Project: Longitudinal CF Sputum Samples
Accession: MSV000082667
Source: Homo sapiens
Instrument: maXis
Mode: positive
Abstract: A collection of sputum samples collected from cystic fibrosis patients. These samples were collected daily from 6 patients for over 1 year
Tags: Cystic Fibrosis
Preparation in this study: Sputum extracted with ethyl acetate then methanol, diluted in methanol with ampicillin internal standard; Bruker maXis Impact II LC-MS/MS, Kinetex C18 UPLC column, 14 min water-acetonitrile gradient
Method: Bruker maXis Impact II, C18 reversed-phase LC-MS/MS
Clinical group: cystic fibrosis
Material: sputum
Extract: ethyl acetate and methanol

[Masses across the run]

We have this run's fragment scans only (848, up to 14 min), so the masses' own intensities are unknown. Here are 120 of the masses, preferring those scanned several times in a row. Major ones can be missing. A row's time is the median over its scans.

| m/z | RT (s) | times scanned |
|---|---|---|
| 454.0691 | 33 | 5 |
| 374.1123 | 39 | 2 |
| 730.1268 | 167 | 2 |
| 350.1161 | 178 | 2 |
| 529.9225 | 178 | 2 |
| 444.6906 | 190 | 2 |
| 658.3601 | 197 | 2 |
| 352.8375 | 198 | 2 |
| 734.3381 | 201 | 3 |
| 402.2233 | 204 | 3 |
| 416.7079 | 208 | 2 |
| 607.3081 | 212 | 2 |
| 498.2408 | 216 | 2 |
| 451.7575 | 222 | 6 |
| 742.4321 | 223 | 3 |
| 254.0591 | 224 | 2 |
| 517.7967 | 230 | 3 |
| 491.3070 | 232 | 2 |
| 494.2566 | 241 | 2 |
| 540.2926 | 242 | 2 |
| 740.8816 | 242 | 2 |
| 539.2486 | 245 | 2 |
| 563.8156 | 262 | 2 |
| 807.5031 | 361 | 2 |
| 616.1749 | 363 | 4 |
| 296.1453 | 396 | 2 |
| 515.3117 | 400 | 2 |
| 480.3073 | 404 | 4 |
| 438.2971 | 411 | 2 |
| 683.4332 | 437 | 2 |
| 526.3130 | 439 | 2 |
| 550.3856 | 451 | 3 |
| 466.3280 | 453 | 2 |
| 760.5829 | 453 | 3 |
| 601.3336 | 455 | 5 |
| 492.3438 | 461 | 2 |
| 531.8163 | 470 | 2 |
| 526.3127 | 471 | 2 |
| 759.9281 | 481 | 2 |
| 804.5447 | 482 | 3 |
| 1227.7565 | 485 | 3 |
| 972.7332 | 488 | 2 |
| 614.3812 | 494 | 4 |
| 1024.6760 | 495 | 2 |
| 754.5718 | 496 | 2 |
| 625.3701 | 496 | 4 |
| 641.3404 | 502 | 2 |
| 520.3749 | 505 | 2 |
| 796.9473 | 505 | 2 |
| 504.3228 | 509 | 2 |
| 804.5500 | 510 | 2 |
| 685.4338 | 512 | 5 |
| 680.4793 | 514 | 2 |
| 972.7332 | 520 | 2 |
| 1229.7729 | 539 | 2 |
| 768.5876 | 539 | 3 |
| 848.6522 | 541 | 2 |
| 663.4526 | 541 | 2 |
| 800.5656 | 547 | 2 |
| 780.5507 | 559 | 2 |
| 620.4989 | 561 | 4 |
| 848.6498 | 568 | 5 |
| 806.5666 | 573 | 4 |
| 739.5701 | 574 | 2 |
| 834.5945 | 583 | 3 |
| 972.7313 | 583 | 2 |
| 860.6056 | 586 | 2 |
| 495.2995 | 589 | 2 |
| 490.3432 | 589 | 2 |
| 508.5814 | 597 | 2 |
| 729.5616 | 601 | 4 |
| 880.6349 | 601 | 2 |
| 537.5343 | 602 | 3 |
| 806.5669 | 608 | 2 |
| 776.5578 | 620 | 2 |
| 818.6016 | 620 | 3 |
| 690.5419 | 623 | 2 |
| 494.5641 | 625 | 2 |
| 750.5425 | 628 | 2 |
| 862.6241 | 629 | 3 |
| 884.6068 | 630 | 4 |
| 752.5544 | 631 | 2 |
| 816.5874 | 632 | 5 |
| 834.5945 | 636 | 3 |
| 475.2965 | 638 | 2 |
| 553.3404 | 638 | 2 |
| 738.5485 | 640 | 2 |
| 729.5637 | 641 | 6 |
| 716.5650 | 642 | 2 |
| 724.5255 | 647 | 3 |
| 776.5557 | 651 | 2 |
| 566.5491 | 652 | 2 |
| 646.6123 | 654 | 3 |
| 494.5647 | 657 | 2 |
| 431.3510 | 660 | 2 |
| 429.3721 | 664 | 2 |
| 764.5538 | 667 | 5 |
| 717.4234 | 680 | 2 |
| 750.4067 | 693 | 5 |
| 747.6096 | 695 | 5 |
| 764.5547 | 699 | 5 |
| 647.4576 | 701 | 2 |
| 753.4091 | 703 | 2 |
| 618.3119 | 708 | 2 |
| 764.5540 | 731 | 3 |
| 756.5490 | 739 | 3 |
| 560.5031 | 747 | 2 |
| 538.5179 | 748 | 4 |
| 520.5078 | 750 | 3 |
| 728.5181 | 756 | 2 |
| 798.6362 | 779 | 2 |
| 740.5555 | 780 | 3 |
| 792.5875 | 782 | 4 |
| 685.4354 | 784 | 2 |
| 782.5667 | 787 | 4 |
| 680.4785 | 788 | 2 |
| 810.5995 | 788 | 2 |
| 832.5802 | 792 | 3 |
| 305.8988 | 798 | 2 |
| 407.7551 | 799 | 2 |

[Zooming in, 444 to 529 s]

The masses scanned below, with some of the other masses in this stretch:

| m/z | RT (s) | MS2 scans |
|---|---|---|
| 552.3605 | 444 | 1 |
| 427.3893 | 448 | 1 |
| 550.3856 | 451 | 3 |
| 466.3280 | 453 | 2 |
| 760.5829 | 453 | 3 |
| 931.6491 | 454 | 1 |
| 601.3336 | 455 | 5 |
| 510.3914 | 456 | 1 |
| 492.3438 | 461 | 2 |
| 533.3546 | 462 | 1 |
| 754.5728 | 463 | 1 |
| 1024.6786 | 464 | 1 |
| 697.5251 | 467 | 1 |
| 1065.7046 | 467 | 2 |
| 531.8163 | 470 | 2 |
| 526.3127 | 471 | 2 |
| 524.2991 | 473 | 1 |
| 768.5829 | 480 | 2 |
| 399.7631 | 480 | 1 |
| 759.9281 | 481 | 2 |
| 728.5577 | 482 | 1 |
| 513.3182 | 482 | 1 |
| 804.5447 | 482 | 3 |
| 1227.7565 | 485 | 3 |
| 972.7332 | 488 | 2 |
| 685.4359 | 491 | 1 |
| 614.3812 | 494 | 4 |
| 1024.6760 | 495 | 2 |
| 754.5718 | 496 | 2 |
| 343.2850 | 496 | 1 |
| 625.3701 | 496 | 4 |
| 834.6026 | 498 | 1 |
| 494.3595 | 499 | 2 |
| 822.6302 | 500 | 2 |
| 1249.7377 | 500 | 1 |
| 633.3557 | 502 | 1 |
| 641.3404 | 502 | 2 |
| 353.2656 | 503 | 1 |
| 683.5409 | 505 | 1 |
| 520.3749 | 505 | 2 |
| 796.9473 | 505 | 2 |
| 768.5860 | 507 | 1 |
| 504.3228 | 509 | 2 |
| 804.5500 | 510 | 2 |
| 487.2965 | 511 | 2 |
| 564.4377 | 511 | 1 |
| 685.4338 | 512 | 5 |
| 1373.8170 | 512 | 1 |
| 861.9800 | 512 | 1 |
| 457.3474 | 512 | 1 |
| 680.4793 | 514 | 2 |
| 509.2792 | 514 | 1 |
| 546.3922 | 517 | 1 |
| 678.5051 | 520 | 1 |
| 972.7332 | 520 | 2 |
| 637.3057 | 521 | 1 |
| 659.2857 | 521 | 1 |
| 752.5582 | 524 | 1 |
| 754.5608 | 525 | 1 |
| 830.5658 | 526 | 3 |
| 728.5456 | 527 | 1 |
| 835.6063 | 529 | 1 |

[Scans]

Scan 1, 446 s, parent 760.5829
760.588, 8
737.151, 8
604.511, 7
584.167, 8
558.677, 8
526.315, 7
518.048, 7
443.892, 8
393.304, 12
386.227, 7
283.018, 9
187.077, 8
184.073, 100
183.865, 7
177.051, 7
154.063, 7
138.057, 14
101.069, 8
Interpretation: PC 34:1, C42H82NO8P, [M+H]+; phosphatidylcholine by its class-specific fragments.
Assigned peaks: m/z 760.588 C42H83NO8P+ precursor; m/z 154.063 C4H13NO3P+

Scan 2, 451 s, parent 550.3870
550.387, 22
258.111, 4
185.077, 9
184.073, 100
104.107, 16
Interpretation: Fragments are those of a lysophosphatidylcholine. Mass fits LPC 20:1, C28H56NO7P, as [M+H]+. The chain is known only by its carbons and double bonds.
Assigned peaks: m/z 550.387 C28H57NO7P+ precursor; m/z 104.107 C5H14NO+

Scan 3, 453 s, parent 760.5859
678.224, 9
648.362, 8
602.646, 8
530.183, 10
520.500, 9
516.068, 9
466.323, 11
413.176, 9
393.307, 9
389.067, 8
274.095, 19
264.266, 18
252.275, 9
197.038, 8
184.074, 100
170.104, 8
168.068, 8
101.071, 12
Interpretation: Lipid: PC 34:1 (C42H82NO8P, [M+H]+).
Assigned peaks: m/z 264.266 C18H34N+

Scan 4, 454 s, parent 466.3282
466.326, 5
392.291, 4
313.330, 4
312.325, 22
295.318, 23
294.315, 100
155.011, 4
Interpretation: Composition C23H49NO6P+; not identified further. Likely class: Glycerophospholipids.
Assigned peaks: m/z 466.326 C23H49NO6P+ precursor; m/z 392.291 C20H43NO4P+ (C3H6O2 lost); m/z 312.325 C20H42NO+; m/z 294.315 C20H40N+

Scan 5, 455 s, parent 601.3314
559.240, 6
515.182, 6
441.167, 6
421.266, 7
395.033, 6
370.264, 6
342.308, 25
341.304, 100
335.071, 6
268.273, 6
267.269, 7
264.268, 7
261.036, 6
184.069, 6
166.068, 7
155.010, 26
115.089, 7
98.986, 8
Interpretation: Likely the lipid LPI 18:0 (C27H53O12P, [M+H]+).
Assigned peaks: m/z 421.266 C21H42O6P+; m/z 341.304 C21H41O3+; m/z 335.071 C9H20O11P+; m/z 267.269 C18H35O+; m/z 261.036 C6H14O9P+; m/z 155.010 C3H8O5P+

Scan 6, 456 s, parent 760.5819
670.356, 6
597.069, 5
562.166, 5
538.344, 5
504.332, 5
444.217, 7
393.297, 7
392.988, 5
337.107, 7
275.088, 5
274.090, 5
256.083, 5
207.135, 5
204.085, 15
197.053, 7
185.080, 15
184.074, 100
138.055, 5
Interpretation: [M+H]+ of PC 34:1, C42H82NO8P (rule-based lipid annotation).
Assigned peaks: m/z 538.344 C26H53NO8P+; m/z 393.297 C24H41O4+; m/z 204.085 C8H14NO5+; m/z 138.055 C7H8NO2+

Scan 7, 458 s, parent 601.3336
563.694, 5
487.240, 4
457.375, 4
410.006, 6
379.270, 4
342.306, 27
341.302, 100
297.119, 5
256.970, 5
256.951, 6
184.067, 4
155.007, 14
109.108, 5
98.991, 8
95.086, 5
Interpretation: Likely the lipid LPI 18:0 (C27H53O12P, [M+H]+).
Assigned peaks: m/z 487.240 C24H40O8P+; m/z 379.270 C19H39O7+; m/z 341.302 C21H41O3+; m/z 297.119 C11H21O9+; m/z 256.970 C5H6O10P+; m/z 95.086 C7H11+

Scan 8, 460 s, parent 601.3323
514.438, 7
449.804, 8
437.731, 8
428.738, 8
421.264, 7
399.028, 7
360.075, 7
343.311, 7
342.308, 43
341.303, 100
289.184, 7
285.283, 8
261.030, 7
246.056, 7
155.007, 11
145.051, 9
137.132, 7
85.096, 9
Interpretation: A weak lead: LPI 18:0, C27H53O12P, [M+H]+. This scan alone may not settle the call.
Assigned peaks: m/z 341.303 C21H41O3+; m/z 261.030 C13H10O4P+; m/z 137.132 C10H17+

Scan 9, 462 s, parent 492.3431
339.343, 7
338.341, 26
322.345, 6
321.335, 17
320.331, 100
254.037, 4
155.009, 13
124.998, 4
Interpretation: Likely the lipid LPE O-20:2 (C25H50NO6P, [M+H]+).
Assigned peaks: m/z 338.341 C22H44NO+; m/z 322.345 C22H44N+; m/z 320.331 C22H42N+; m/z 155.009 C3H8O5P+; m/z 124.998 C2H6O4P+

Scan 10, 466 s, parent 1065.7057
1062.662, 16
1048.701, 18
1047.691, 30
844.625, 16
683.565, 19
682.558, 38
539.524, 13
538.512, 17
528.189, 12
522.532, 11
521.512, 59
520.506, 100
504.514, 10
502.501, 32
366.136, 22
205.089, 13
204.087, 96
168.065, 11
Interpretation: Ion C54H101N2O18+, likely [M+H]+ of C54H100N2O18; structure open. Likely class: Sphingolipids.
Chance of each structure for C54H100N2O18 [M+H]+: GA2 d18:1/16:0, CCCCCCCCCCCCCC=CC(O)C(COC1OC(CO)C(OC2OC(CO)C(OC3OC(CO)C(O)C(O)C3NC(C)=O)C(O)C2O)C(O)C1O)NC(=O)CCCCCCCCCCCCCCC, p=21%; CCCCCCCCCCCCCC=CC(O)C(COC1OC(CO)C(OC2OC(CO)C(O)C(OC3OC(CO)C(O)C(O)C3NC(C)=O)C2O)C(O)C1O)NC(=O)CCCCCCCCCCCCCCC, p=19%; GA2 d20:1/14:0, CCCCCCCCCCCCCCCC=CC(O)C(COC1OC(CO)C(OC2OC(CO)C(OC3OC(CO)C(O)C(O)C3NC(C)=O)C(O)C2O)C(O)C1O)NC(=O)CCCCCCCCCCCCC, p=7%; GA2 d18:0/16:1, CCCCCCCCCC=CCCCCC(=O)NC(COC1OC(CO)C(OC2OC(CO)C(OC3OC(CO)C(O)C(O)C3NC(C)=O)C(O)C2O)C(O)C1O)C(O)CCCCCCCCCCCCCCC, p=3%; other, p=50%
Assigned peaks: m/z 1047.691 C54H99N2O17+ (H2O lost); m/z 682.558 C40H76NO7+; m/z 504.514 C34H66NO+; m/z 502.501 C34H64NO+; m/z 204.087 C8H14NO5+; m/z 168.065 C8H10NO3+

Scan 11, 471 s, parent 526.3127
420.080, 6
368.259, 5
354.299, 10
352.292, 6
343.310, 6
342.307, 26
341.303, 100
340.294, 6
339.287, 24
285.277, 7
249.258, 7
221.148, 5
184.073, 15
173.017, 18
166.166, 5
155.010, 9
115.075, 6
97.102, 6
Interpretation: Likely the lipid LPS 18:0 (C24H48NO9P, [M+H]+).
Assigned peaks: m/z 354.299 C21H40NO3+; m/z 341.303 C21H41O3+; m/z 339.287 C21H39O3+; m/z 285.277 C18H37O2+; m/z 249.258 C18H33+; m/z 155.010 C3H8O5P+; m/z 115.075 C6H11O2+; m/z 97.102 C7H13+

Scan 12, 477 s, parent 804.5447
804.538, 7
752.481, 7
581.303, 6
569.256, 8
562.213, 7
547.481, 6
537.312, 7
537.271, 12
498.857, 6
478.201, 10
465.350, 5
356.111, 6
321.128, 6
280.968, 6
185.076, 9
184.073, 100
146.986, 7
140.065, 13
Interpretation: A weak lead: PC 38:7, C46H78NO8P, [M+H]+. This scan alone may not settle the call.
Assigned peaks: m/z 478.201 C24H33NO7P+; m/z 465.350 C28H50O3P+; m/z 321.128 C24H17O+

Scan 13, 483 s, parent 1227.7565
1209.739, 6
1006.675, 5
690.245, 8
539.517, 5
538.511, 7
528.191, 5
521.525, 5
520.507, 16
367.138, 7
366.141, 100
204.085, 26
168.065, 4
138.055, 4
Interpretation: Tentatively CCCCCCCCCCCCCC=CC(O)C(COC1OC(CO)C(OC2OC(CO)C(OC3OC(CO)C(O)C(O)C3NC(C)=O)C(OC3OC(CO)C(O)C(O)C3O)C2O)C(O)C1O)NC(=O)CCCCCCCCCCCCCCC or a related isomer (C60H110N2O23, [M+H]+).
Assigned peaks: m/z 1209.739 C60H109N2O22+ (H2O lost); m/z 367.138 C18H23O8+; m/z 366.141 C14H24NO10+; m/z 204.085 C8H14NO5+; m/z 168.065 C8H10NO3+; m/z 138.055 C7H8NO2+

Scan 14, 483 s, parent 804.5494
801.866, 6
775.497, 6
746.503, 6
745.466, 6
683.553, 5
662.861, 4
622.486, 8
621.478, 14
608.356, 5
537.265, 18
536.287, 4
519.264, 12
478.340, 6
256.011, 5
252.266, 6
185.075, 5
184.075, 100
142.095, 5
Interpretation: Ion C46H79NO8P+, likely [M+H]+ of C46H78NO8P; structure open.
Assigned peaks: m/z 746.503 C43H73NO7P+ (C3H6O lost); m/z 537.265 C28H42O8P+; m/z 252.266 C17H34N+

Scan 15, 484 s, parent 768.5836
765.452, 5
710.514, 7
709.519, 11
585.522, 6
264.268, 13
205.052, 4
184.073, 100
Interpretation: Best ion formula, uncertain: C44H83NO7P+.
Assigned peaks: m/z 710.514 C40H73NO7P+ (C4H10 lost); m/z 709.519 C41H74O7P+ (C3H9N lost); m/z 585.522 C39H69O3+; m/z 264.268 C18H34N+

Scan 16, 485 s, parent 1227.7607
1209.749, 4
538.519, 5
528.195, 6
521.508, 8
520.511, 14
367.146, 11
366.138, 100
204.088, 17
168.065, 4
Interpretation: Tentatively CCCCCCCCCCCCCC=CC(O)C(COC1OC(CO)C(OC2OC(CO)C(OC3OC(CO)C(O)C(O)C3NC(C)=O)C(OC3OC(CO)C(O)C(O)C3O)C2O)C(O)C1O)NC(=O)CCCCCCCCCCCCCCC or a related isomer (C60H110N2O23, [M+H]+).
Assigned peaks: m/z 1209.749 C60H109N2O22+ (H2O lost); m/z 366.138 C14H24NO10+; m/z 168.065 C8H10NO3+

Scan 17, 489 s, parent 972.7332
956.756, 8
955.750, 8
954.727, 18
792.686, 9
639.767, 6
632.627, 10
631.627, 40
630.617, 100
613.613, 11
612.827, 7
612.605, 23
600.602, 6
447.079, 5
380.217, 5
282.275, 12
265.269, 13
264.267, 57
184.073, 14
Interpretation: Ion C54H102NO13+, likely [M+H]+ of C54H101NO13; structure open. Likely class: Sphingolipids.
Assigned peaks: m/z 954.727 C54H100NO12+ (H2O lost); m/z 632.627 C42H82NO2+; m/z 630.617 C42H80NO2+; m/z 613.613 C39H81O4+; m/z 612.605 C42H78NO+; m/z 600.602 C41H78NO+; m/z 264.267 C18H34N+

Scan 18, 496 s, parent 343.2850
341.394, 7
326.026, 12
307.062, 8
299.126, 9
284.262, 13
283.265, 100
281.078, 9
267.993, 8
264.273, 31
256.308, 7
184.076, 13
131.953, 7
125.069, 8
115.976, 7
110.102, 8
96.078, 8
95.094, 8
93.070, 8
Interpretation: Neutral losses: C2H4O2 to 283.265. Small ions: 93.070 C7H9+. No confident formula. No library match.

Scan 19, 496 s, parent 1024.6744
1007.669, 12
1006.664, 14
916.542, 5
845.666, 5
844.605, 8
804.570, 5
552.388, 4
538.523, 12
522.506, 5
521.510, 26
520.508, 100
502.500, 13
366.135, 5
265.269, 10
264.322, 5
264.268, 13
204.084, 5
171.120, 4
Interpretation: Ion C52H98NO18+, likely [M+H]+ of C52H97NO18; structure open. Much of the strong signal is not assigned to this ion.

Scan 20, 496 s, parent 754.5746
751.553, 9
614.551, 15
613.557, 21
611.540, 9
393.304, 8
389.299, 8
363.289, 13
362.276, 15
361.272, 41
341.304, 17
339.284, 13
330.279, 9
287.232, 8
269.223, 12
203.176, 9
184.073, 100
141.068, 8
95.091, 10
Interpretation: Best ion formula, uncertain: C43H81NO7P+. Likely class: Glycerophospholipids.
Assigned peaks: m/z 614.551 C40H72NO3+; m/z 613.557 C41H73O3+; m/z 611.540 C41H71O3+; m/z 363.289 C23H39O3+; m/z 361.272 C23H37O3+; m/z 341.304 C21H41O3+; m/z 330.279 C22H36NO+; m/z 269.223 C20H29+; m/z 141.068 C4H14O3P+

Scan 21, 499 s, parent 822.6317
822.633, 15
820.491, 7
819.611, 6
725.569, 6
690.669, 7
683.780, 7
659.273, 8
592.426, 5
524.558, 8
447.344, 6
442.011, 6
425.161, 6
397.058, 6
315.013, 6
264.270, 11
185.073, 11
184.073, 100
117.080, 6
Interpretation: Lipid: PC O-40:5 (C48H88NO7P, [M+H]+).
Assigned peaks: m/z 822.633 C48H89NO7P+ precursor; m/z 447.344 C28H47O4+; m/z 264.270 C18H34N+

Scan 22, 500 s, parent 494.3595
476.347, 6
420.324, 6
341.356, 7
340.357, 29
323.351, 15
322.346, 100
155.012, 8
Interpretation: [M+H]+ of LPE O-20:1, C25H52NO6P; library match, given at the level the spectrum supports. Belongs to ether lysophosphatidylethanolamine.
Assigned peaks: m/z 476.347 C25H51NO5P+ (H2O lost); m/z 420.324 C22H47NO4P+ (C3H6O2 lost); m/z 340.357 C22H46NO+; m/z 322.346 C22H44N+

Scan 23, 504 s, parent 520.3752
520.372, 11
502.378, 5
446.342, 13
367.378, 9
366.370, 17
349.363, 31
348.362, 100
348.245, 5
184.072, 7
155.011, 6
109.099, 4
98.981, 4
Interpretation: Likely the lipid LPE O-22:2 (C27H54NO6P, [M+H]+).
Assigned peaks: m/z 520.372 C27H55NO6P+ precursor; m/z 446.342 C24H49NO4P+ (C3H6O2 lost); m/z 366.370 C24H48NO+; m/z 348.362 C24H46N+

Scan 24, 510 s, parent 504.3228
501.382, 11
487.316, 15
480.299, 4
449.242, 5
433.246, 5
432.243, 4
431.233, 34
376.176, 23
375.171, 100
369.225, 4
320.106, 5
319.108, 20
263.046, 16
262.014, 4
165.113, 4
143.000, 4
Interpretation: Best ion formula, uncertain: C29H47NO4P+.
Chance of each structure for C29H43O4P [M+NH4]+: CC(C)(C)c1cc2c(c(C(C)(C)C)c1)OP(=O)(O)Oc1c(cc(C(C)(C)C)cc1C(C)(C)C)C2, p=45%; other, p=55%
Assigned peaks: m/z 433.246 C25H38O4P+ (C4H9N lost); m/z 431.233 C25H36O4P+ (C4H11N lost); m/z 375.171 C21H28O4P+; m/z 320.106 C16H19NO4P+; m/z 319.108 C17H20O4P+; m/z 263.046 C13H12O4P+

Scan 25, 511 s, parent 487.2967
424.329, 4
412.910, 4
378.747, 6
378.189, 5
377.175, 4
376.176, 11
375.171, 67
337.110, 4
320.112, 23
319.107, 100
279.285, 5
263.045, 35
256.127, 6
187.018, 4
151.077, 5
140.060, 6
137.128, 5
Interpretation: Ion C29H44O4P+, likely [M+H]+ of C29H43O4P; structure open.
Chance of each structure for C29H43O4P [M+H]+: CC(C)(C)c1cc2c(c(C(C)(C)C)c1)OP(=O)(O)Oc1c(cc(C(C)(C)C)cc1C(C)(C)C)C2, p=48%; other, p=52%
Assigned peaks: m/z 375.171 C21H28O4P+; m/z 319.107 C17H20O4P+; m/z 263.045 C13H12O4P+

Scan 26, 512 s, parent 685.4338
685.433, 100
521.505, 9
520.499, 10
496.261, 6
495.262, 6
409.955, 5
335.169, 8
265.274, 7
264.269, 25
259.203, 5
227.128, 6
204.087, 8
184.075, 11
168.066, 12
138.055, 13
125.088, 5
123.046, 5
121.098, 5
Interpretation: No confident formula. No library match.

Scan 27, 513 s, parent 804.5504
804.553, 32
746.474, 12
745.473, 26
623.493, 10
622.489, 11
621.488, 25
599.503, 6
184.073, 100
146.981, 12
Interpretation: Likely the lipid PC 38:7 (C46H78NO8P, [M+H]+).
Assigned peaks: m/z 804.553 C46H79NO8P+ precursor; m/z 746.474 C42H69NO8P+ (C4H10 lost); m/z 745.473 C43H70O8P+ (C3H9N lost); m/z 599.503 C39H67O4+

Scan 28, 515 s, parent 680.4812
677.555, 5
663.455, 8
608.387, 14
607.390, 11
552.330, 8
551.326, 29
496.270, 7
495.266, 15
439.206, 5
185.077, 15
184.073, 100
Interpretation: Best ion formula, uncertain: C42H67NO4P+. This scan alone may not settle the call.
Assigned peaks: m/z 663.455 C42H64O4P+ (NH3 lost); m/z 608.387 C37H55NO4P+ (C5H12 lost); m/z 607.390 C38H56O4P+ (C4H11N lost); m/z 551.326 C34H48O4P+; m/z 495.266 C30H40O4P+; m/z 439.206 C26H32O4P+

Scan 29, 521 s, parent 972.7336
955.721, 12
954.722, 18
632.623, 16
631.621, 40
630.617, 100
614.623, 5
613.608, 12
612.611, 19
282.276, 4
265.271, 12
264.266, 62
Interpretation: Ion C54H102NO13+, likely [M+H]+ of C54H101NO13; structure open. Likely class: Sphingolipids.
Assigned peaks: m/z 954.722 C54H100NO12+ (H2O lost); m/z 630.617 C42H80NO2+; m/z 614.623 C42H80NO+; m/z 613.608 C39H81O4+; m/z 612.611 C42H78NO+; m/z 282.276 C18H36NO+; m/z 264.266 C18H34N+

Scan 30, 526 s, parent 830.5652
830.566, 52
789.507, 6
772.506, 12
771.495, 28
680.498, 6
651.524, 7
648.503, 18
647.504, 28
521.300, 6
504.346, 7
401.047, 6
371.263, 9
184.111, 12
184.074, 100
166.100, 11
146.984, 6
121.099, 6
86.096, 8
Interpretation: A weak lead: PC 40:8, C48H80NO8P, [M+H]+.
Assigned peaks: m/z 830.566 C48H81NO8P+ precursor; m/z 771.495 C45H72O8P+ (C3H9N lost); m/z 521.300 C29H46O6P+; m/z 146.984 C4H4O4P+; m/z 86.096 C5H12N+

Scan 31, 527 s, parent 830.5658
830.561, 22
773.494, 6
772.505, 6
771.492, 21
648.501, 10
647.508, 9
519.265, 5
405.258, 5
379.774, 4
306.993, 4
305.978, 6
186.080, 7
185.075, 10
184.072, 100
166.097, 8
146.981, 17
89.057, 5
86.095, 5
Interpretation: Ion C48H81NO8P+, likely [M+H]+ of C48H80NO8P; structure open. Likely class: Glycerophospholipids.
Assigned peaks: m/z 830.561 C48H81NO8P+ precursor; m/z 771.492 C45H72O8P+ (C3H9N lost); m/z 86.095 C5H12N+

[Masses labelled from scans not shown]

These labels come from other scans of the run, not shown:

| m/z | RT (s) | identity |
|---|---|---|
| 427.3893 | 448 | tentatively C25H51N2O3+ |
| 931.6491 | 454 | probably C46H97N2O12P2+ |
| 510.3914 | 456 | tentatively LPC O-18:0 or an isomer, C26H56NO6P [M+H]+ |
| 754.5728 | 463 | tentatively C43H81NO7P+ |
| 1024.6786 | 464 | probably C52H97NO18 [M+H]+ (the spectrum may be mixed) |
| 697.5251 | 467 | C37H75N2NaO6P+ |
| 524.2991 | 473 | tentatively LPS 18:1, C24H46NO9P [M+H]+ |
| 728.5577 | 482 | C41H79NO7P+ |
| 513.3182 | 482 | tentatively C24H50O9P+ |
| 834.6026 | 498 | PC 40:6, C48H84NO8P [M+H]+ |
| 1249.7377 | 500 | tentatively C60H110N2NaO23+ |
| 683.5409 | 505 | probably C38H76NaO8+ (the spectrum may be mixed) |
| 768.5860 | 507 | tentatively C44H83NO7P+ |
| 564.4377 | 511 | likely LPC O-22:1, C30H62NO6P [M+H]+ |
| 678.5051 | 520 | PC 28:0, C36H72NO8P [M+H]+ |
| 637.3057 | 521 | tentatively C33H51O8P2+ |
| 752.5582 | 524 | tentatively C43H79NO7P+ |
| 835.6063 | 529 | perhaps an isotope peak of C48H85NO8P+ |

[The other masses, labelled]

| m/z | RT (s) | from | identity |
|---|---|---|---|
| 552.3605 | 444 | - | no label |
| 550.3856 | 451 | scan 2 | LPC 20:1, C28H56NO7P [M+H]+ |
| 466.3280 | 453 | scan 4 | C23H49NO6P+ |
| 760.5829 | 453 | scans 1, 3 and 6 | PC 34:1, C42H82NO8P [M+H]+ |
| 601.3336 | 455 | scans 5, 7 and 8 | likely LPI 18:0, C27H53O12P [M+H]+ |
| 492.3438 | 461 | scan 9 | likely LPE O-20:2, C25H50NO6P [M+H]+ |
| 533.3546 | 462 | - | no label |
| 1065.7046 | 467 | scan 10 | probably C54H100N2O18 [M+H]+ |
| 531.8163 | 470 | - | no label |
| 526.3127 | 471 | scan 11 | likely LPS 18:0, C24H48NO9P [M+H]+ |
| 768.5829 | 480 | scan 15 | tentatively C44H83NO7P+ |
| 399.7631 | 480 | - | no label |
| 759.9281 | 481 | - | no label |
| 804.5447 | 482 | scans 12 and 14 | tentatively PC 38:7, C46H78NO8P [M+H]+ |
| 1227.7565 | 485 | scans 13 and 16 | tentatively CCCCCCCCCCCCCC=CC(O)C(COC1OC(CO)C(OC2OC(CO)C(OC3OC(CO)C(O)C(O)C3NC(C)=O)C(OC3OC(CO)C(O)C(O)C3O)C2O)C(O)C1O)NC(=O)CCCCCCCCCCCCCCC or an isomer, C60H110N2O23 [M+H]+ |
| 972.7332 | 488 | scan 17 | probably C54H101NO13 [M+H]+ |
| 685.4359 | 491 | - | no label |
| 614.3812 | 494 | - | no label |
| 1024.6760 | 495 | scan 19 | probably C52H97NO18 [M+H]+ (the spectrum may be mixed) |
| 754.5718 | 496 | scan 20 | tentatively C43H81NO7P+ |
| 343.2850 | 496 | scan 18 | no label |
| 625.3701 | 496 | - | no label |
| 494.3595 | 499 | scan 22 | putatively LPE O-20:1, C25H52NO6P [M+H]+ |
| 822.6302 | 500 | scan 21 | PC O-40:5, C48H88NO7P [M+H]+ |
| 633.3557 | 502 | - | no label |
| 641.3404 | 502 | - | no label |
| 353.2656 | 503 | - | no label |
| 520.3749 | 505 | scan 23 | likely LPE O-22:2, C27H54NO6P [M+H]+ |
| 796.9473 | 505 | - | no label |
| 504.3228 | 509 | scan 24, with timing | probably [M+NH4]+ of the molecule that gives 487.2965 (C29H43O4P) |
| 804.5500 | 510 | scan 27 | likely PC 38:7, C46H78NO8P [M+H]+ |
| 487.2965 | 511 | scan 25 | probably C29H43O4P [M+H]+ |
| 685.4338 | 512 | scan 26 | no label |
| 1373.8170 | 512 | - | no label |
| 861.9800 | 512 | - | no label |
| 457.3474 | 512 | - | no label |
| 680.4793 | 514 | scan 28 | tentatively C42H67NO4P+ |
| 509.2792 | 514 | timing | probably [M+Na]+ of the molecule that gives 487.2965 (C29H43O4P) |
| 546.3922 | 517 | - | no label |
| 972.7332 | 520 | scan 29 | probably C54H101NO13 [M+H]+ |
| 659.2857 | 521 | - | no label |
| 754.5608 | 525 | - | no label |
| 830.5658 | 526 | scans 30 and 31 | tentatively PC 40:8, C48H80NO8P [M+H]+ |
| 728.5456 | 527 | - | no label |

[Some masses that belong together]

- At 511 s, 3 masses probably come from one molecule, C29H43O4P: 487.2965 [M+H]+, 509.2792 [M+Na]+ and 504.3228 [M+NH4]+.